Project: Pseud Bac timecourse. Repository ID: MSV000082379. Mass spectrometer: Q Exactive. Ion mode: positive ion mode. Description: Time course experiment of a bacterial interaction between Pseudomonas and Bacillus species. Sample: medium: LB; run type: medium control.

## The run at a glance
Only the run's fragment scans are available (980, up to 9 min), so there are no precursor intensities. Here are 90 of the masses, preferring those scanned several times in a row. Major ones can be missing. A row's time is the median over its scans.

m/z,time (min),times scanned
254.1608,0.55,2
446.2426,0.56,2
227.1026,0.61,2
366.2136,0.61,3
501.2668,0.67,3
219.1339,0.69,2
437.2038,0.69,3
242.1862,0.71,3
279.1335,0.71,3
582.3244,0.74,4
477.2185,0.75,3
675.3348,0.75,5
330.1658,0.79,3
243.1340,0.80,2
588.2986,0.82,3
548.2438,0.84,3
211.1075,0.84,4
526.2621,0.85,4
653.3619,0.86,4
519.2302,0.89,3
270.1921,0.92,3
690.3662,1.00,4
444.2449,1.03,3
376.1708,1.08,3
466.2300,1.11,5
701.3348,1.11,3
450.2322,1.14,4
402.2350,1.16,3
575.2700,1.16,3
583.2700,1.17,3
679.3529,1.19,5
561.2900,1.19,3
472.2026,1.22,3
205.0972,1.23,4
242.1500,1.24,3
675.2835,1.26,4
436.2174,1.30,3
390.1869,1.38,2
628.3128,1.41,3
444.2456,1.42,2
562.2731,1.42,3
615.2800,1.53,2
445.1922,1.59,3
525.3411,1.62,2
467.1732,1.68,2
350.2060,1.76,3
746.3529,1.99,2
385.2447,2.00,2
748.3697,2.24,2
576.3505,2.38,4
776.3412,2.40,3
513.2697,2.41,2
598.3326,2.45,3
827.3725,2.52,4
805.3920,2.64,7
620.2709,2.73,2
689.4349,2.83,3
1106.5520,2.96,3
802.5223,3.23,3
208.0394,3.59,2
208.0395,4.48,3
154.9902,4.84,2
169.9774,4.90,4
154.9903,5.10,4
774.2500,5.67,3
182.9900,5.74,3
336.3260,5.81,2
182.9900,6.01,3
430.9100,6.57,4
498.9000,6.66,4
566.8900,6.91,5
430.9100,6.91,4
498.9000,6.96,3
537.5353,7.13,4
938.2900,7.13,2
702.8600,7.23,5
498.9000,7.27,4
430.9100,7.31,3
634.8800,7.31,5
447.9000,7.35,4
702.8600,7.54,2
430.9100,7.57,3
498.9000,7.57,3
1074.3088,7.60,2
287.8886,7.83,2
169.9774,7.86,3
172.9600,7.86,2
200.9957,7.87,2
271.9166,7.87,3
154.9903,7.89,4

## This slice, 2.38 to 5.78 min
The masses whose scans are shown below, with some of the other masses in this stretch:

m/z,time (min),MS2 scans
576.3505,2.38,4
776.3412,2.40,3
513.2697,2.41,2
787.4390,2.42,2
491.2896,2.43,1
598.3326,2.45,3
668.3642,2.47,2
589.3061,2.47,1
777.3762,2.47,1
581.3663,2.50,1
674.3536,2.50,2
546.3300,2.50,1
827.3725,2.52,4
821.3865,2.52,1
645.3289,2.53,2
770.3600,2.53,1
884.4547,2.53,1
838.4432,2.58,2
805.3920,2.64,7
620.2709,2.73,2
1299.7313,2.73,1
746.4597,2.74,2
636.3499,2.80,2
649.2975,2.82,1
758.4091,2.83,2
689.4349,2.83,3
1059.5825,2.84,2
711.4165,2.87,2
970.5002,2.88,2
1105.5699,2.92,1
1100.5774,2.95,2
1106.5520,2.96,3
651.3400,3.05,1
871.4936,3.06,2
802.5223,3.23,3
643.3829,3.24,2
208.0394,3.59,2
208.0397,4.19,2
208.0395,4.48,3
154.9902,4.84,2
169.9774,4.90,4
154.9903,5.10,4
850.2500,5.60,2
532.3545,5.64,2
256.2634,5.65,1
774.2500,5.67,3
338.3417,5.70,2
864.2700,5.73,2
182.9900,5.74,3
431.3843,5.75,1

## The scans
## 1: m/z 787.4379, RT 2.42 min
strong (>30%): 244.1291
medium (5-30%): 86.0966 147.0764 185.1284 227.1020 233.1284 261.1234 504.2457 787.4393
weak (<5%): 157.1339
Ion C38H59N8O10+, likely [M+H]+ of C38H58N8O10; structure open. Estimated probability 0.73.
Assigned peaks:
787.4393 C38H59N8O10+ (precursor)
504.2457 C24H34N5O7+
261.1234 C14H17N2O3+
244.1291 C10H18N3O4+
233.1284 C13H17N2O2+
227.1020 C10H15N2O4+
185.1284 C9H17N2O2+
157.1339 C8H17N2O+
147.0764 C5H11N2O3+
86.0966 C5H12N+

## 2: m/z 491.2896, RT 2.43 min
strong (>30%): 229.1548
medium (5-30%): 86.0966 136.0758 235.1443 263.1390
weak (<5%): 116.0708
Low-mass fragments fit 136.0758 C8H10NO+, 86.0966 C5H12N+. Possible markers: 136.0758 (tyrosine immonium). Tentative formulas, best first: C30H39N2O4+ 0.30. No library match.

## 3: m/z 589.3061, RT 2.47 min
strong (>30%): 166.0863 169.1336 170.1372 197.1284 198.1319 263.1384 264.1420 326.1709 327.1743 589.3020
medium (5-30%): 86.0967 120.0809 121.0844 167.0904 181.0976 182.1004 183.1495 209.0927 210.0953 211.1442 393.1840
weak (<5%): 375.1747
Ion C29H42N5O8+, likely [M+H]+ of C29H41N5O8; structure open. What was isolated is the M+1 isotope of that ion. Estimated probability 0.93.

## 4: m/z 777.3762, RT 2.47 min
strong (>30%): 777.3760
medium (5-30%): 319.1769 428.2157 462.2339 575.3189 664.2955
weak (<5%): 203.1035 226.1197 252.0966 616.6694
Best ion formula, uncertain: C33H54N8NaO12+. This scan alone may not settle the call. Estimated probability 0.73.
Assigned peaks:
777.3760 C33H54N8NaO12+ (precursor)
226.1197 C13H17NNaO+

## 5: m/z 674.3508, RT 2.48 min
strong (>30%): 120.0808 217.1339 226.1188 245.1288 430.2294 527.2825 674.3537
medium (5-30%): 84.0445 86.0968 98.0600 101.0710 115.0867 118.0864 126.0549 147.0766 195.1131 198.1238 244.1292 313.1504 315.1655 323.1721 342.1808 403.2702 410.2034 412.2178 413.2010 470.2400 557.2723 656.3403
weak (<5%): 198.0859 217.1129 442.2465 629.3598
Likely CC(C)C(NC(=O)C(CO)NC(=O)C(CCC(N)=O)NC(=O)C1CCCN1C(=O)C1CCCN1C(=O)C(N)Cc1ccccc1)C(=O)O or a close isomer (C32H47N7O9, [M+H]+). Estimated probability 0.75. Class: Polypeptides.
Assigned peaks:
674.3537 C32H48N7O9+ (precursor)
656.3403 C32H46N7O8+ loss of H2O
527.2825 C23H39N6O8+
430.2294 C18H32N5O7+
412.2178 C18H30N5O6+
410.2034 C18H28N5O6+
342.1808 C19H24N3O3+
323.1721 C15H23N4O4+
245.1288 C14H17N2O2+
244.1292 C10H18N3O4+
226.1188 C10H16N3O3+
217.1339 C13H17N2O+
198.1238 C9H16N3O2+
195.1131 C10H15N2O2+
147.0766 C5H11N2O3+
126.0549 C6H8NO2+
120.0808 C8H10N+
118.0864 C5H12NO2+
115.0867 C5H11N2O+
101.0710 C4H9N2O+
98.0600 C5H8NO+
86.0968 C5H12N+
84.0445 C4H6NO+

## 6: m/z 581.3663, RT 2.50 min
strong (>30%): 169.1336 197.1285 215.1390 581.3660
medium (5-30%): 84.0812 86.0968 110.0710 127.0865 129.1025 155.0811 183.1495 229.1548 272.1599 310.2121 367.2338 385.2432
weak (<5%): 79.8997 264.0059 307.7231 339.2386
[M+H]+ of C28H48N6O7; a weak lead is CC(C)CC(NC(=O)C(NC(=O)C1CCCN1)C(C)C)C(=O)NCC(=O)N1CCCC1C(=O)NC(C(=O)O)C(C)C or something close to it. Estimated probability 0.51. Class: Polypeptides.
Assigned peaks:
581.3660 C28H49N6O7+ (precursor)
385.2432 C18H33N4O5+
367.2338 C18H31N4O4+
310.2121 C16H28N3O3+
272.1599 C12H22N3O4+
229.1548 C11H21N2O3+
215.1390 C10H19N2O3+
197.1285 C10H17N2O2+
183.1495 C10H19N2O+
169.1336 C9H17N2O+
155.0811 C7H11N2O2+
129.1025 C6H13N2O+
127.0865 C6H11N2O+
110.0710 C5H8N3+
86.0968 C5H12N+
84.0812 C5H10N+
Possible structures for C28H48N6O7 [M+H]+ (probability):
0.42 CC(C)CC(NC(=O)C(NC(=O)C1CCCN1)C(C)C)C(=O)NCC(=O)N1CCCC1C(=O)NC(C(=O)O)C(C)C
0.58 not listed

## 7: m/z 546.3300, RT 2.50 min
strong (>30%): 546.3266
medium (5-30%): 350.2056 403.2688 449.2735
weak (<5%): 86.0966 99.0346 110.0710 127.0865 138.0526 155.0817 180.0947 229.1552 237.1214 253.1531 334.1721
Low-mass fragments fit 155.0817 C7H11N2O2+, 127.0865 C6H11N2O+, 110.0710 C5H8N3+, 86.0966 C5H12N+. Possible markers: 86.0966 (leucine or isoleucine immonium). No confident formula. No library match.

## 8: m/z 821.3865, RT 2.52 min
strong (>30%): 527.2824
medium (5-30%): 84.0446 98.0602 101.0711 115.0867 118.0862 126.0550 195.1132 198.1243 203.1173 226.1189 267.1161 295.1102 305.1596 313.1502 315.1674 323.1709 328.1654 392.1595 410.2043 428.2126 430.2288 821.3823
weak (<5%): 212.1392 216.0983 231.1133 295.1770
Low-mass fragments fit 126.0550 C6H8NO2+, 118.0862 C5H12NO2+, 115.0867 C5H11N2O+, 101.0711 C4H9N2O+, 98.0602 C5H8NO+, 84.0446 C4H6NO+. No confident formula. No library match.

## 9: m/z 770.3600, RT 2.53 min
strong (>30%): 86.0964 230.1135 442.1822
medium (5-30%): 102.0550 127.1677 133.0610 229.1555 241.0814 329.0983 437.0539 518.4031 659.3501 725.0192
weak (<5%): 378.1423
Ion C33H52N7O14+, likely [M+H]+ of C33H51N7O14; structure open. Estimated probability 0.74.
Assigned peaks:
659.3501 C30H51N4O12+
437.0539 C11H13N6O13+
241.0814 C10H13N2O5+
230.1135 C9H16N3O4+
229.1555 C11H21N2O3+
133.0610 C4H9N2O3+
102.0550 C4H8NO2+
86.0964 C5H12N+

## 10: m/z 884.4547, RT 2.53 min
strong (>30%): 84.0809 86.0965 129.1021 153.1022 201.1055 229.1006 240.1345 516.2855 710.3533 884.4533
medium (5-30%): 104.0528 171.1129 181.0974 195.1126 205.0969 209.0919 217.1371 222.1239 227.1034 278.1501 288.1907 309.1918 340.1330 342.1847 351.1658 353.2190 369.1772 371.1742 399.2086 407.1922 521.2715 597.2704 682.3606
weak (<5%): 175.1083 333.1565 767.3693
Low-mass fragments fit 171.1129 C8H15N2O2+, 153.1022 C8H13N2O+, 129.1021 C6H13N2O+, 86.0965 C5H12N+, 84.0809 C5H10N+. Possible markers: 86.0965 (leucine or isoleucine immonium), 84.0809 (lysine or pipecolate immonium). No confident formula. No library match.

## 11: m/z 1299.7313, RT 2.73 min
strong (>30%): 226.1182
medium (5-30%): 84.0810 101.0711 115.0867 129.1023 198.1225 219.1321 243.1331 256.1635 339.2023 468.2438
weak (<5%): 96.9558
Low-mass fragments fit 129.1023 C6H13N2O+, 115.0867 C5H11N2O+, 101.0711 C4H9N2O+, 84.0810 C5H10N+. Possible markers: 84.0810 (lysine or pipecolate immonium). No confident formula. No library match.

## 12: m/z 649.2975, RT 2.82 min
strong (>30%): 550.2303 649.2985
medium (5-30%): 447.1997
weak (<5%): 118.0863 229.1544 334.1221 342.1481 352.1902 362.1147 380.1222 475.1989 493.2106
Ion C28H46N6NaO8S+, likely [M+Na]+ of C28H46N6O8S; structure open. Another ion of the same compound would help confirm this. Estimated probability 0.82.
Assigned peaks:
649.2985 C28H46N6NaO8S+ (precursor)
550.2303 C23H37N5NaO7S+ loss of C5H9NO
362.1147 C15H21N3NaO4S+
229.1544 C11H21N2O3+
118.0863 C5H12NO2+

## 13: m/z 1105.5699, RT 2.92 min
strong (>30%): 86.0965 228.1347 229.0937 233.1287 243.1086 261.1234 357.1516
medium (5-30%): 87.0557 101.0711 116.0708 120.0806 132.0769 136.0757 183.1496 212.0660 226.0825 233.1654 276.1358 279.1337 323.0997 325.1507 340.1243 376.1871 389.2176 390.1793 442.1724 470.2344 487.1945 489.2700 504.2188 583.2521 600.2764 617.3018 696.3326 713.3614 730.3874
Ion C53H77N12O14+, likely [M+H]+ of C53H76N12O14; structure open. Estimated probability 0.79.
Assigned peaks:
390.1793 C19H20N9O+
279.1337 C14H19N2O4+
261.1234 C14H17N2O3+
243.1086 C9H15N4O4+
233.1654 C14H21N2O+
233.1287 C13H17N2O2+
228.1347 C10H18N3O3+
226.0825 C9H12N3O4+
212.0660 C8H10N3O4+
183.1496 C10H19N2O+
136.0757 C8H10NO+
132.0769 C4H10N3O2+
120.0806 C8H10N+
116.0708 C5H10NO2+
101.0711 C4H9N2O+
87.0557 C3H7N2O+
86.0965 C5H12N+

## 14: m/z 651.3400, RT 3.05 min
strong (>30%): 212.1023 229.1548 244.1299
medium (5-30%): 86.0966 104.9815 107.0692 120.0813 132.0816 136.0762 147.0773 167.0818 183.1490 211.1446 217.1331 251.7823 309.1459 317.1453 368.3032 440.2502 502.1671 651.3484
Low-mass fragments fit 167.0818 C8H11N2O2+, 136.0762 C8H10NO+, 120.0813 C8H10N+, 86.0966 C5H12N+. Possible markers: 86.0966 (leucine or isoleucine immonium). No confident formula. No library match.

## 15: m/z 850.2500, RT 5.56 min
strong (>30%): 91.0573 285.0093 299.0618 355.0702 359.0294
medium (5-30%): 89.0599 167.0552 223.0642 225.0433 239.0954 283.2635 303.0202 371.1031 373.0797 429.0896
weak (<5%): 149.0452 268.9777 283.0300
Reads as siloxane background ion. Estimated probability 0.95.

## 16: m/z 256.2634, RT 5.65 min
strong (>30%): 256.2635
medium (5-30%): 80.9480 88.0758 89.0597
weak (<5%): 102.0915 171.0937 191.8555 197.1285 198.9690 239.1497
Ion C16H34NO+, likely [M+H]+ of C16H33NO; structure open.

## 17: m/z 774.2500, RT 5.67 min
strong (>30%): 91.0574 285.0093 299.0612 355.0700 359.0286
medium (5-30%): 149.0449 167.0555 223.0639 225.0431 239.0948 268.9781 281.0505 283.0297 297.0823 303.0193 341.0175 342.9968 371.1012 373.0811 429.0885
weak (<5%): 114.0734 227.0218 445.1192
Reads as siloxane background ion. Estimated probability 0.95.

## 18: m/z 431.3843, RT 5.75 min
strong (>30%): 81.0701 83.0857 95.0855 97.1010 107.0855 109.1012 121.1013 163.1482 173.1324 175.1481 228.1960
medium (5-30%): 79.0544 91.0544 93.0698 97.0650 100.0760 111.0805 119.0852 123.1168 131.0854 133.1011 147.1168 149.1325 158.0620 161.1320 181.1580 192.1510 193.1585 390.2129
Tentative formulas, best first: C24H51N2O4+ 0.65. If C24H51N2O4+: peaks explained: 228.1960 C13H26NO2+, 193.1585 C13H21O+, 181.1580 C12H21O+, 175.1481 C13H19+, 173.1324 C13H17+, 163.1482 C12H19+, 161.1320 C12H17+, 149.1325 C11H17+, 147.1168 C11H15+, 133.1011 C10H13+, 131.0854 C10H11+, 123.1168 C9H15+, 121.1013 C9H13+, 119.0852 C9H11+, 111.0805 C7H11O+, 109.1012 C8H13+, 107.0855 C8H11+, 100.0760 C5H10NO+, 97.1010 C7H13+, 97.0650 C6H9O+, 95.0855 C7H11+, 93.0698 C7H9+, 91.0544 C7H7+, 83.0857 C6H11+, 81.0701 C6H9+, 79.0544 C6H7+. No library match.

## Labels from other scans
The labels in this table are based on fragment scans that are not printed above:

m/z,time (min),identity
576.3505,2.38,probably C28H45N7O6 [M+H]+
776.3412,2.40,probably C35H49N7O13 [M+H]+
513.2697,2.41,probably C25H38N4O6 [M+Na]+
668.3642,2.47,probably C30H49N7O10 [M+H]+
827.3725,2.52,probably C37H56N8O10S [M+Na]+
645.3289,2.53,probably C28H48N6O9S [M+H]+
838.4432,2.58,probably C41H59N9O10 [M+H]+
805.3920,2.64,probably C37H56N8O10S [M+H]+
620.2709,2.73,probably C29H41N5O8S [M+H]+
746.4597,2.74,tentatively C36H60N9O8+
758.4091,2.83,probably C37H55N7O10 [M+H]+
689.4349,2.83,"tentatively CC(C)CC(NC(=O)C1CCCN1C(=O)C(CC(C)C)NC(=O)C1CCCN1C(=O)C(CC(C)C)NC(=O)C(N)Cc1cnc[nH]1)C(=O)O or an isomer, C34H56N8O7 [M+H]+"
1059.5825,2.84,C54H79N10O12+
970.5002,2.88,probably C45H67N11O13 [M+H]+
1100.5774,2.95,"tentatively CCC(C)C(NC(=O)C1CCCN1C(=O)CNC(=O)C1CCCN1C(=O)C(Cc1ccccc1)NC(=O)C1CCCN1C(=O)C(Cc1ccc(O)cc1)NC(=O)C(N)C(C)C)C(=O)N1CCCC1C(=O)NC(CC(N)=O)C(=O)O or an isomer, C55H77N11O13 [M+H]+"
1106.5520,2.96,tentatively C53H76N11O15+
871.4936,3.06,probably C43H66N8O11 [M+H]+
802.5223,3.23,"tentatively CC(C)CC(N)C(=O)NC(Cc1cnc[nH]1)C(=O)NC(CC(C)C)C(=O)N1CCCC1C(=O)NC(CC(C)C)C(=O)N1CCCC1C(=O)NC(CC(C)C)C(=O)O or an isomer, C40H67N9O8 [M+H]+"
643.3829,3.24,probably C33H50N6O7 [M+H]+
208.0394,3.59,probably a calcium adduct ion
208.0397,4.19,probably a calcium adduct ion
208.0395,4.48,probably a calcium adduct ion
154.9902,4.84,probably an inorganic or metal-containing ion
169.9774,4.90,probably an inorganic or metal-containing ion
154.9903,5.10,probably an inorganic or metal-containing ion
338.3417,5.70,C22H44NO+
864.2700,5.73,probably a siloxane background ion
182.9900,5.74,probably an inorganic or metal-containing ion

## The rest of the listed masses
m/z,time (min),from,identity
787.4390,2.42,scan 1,probably C38H58N8O10 [M+H]+
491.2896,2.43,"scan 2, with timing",probably [M+H]+ of the molecule that gives 513.2697 (C25H38N4O6)
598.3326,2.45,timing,probably [M+Na]+ of the molecule that gives 576.3505 (C28H45N7O6)
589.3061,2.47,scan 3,perhaps an isotope peak of C29H42N5O8+
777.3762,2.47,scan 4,tentatively C33H54N8NaO12+
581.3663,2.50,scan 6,"tentatively CC(C)CC(NC(=O)C(NC(=O)C1CCCN1)C(C)C)C(=O)NCC(=O)N1CCCC1C(=O)NC(C(=O)O)C(C)C or an isomer, C28H48N6O7 [M+H]+"
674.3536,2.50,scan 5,"likely CC(C)C(NC(=O)C(CO)NC(=O)C(CCC(N)=O)NC(=O)C1CCCN1C(=O)C1CCCN1C(=O)C(N)Cc1ccccc1)C(=O)O or an isomer, C32H47N7O9 [M+H]+"
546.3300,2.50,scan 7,unknown
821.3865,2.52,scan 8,unknown
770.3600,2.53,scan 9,probably C33H51N7O14 [M+H]+
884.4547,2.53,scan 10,unknown
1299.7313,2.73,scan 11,unknown
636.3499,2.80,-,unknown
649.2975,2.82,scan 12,probably C28H46N6O8S [M+Na]+
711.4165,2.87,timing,probably [M+Na]+ of the molecule that gives 689.4349 (C34H56N8O7)
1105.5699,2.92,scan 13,probably C53H76N12O14 [M+H]+
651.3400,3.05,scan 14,unknown
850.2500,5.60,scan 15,probably a siloxane background ion
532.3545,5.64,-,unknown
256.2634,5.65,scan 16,probably C16H33NO [M+H]+
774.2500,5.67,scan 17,probably a siloxane background ion
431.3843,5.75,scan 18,unknown

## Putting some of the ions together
- At 2.38 min, 2 masses probably come from one molecule, C28H45N7O6: 576.3505 [M+H]+ and 598.3326 [M+Na]+.
- At 2.41 min, 2 masses probably come from one molecule, C25H38N4O6: 513.2697 [M+Na]+ and 491.2896 [M+H]+.
- At 2.83 min, 2 masses probably come from one molecule, tentatively CC(C)CC(NC(=O)C1CCCN1C(=O)C(CC(C)C)NC(=O)C1CCCN1C(=O)C(CC(C)C)NC(=O)C(N)Cc1cnc[nH]1)C(=O)O or an isomer (C34H56N8O7): 689.4349 [M+H]+ and 711.4165 [M+Na]+.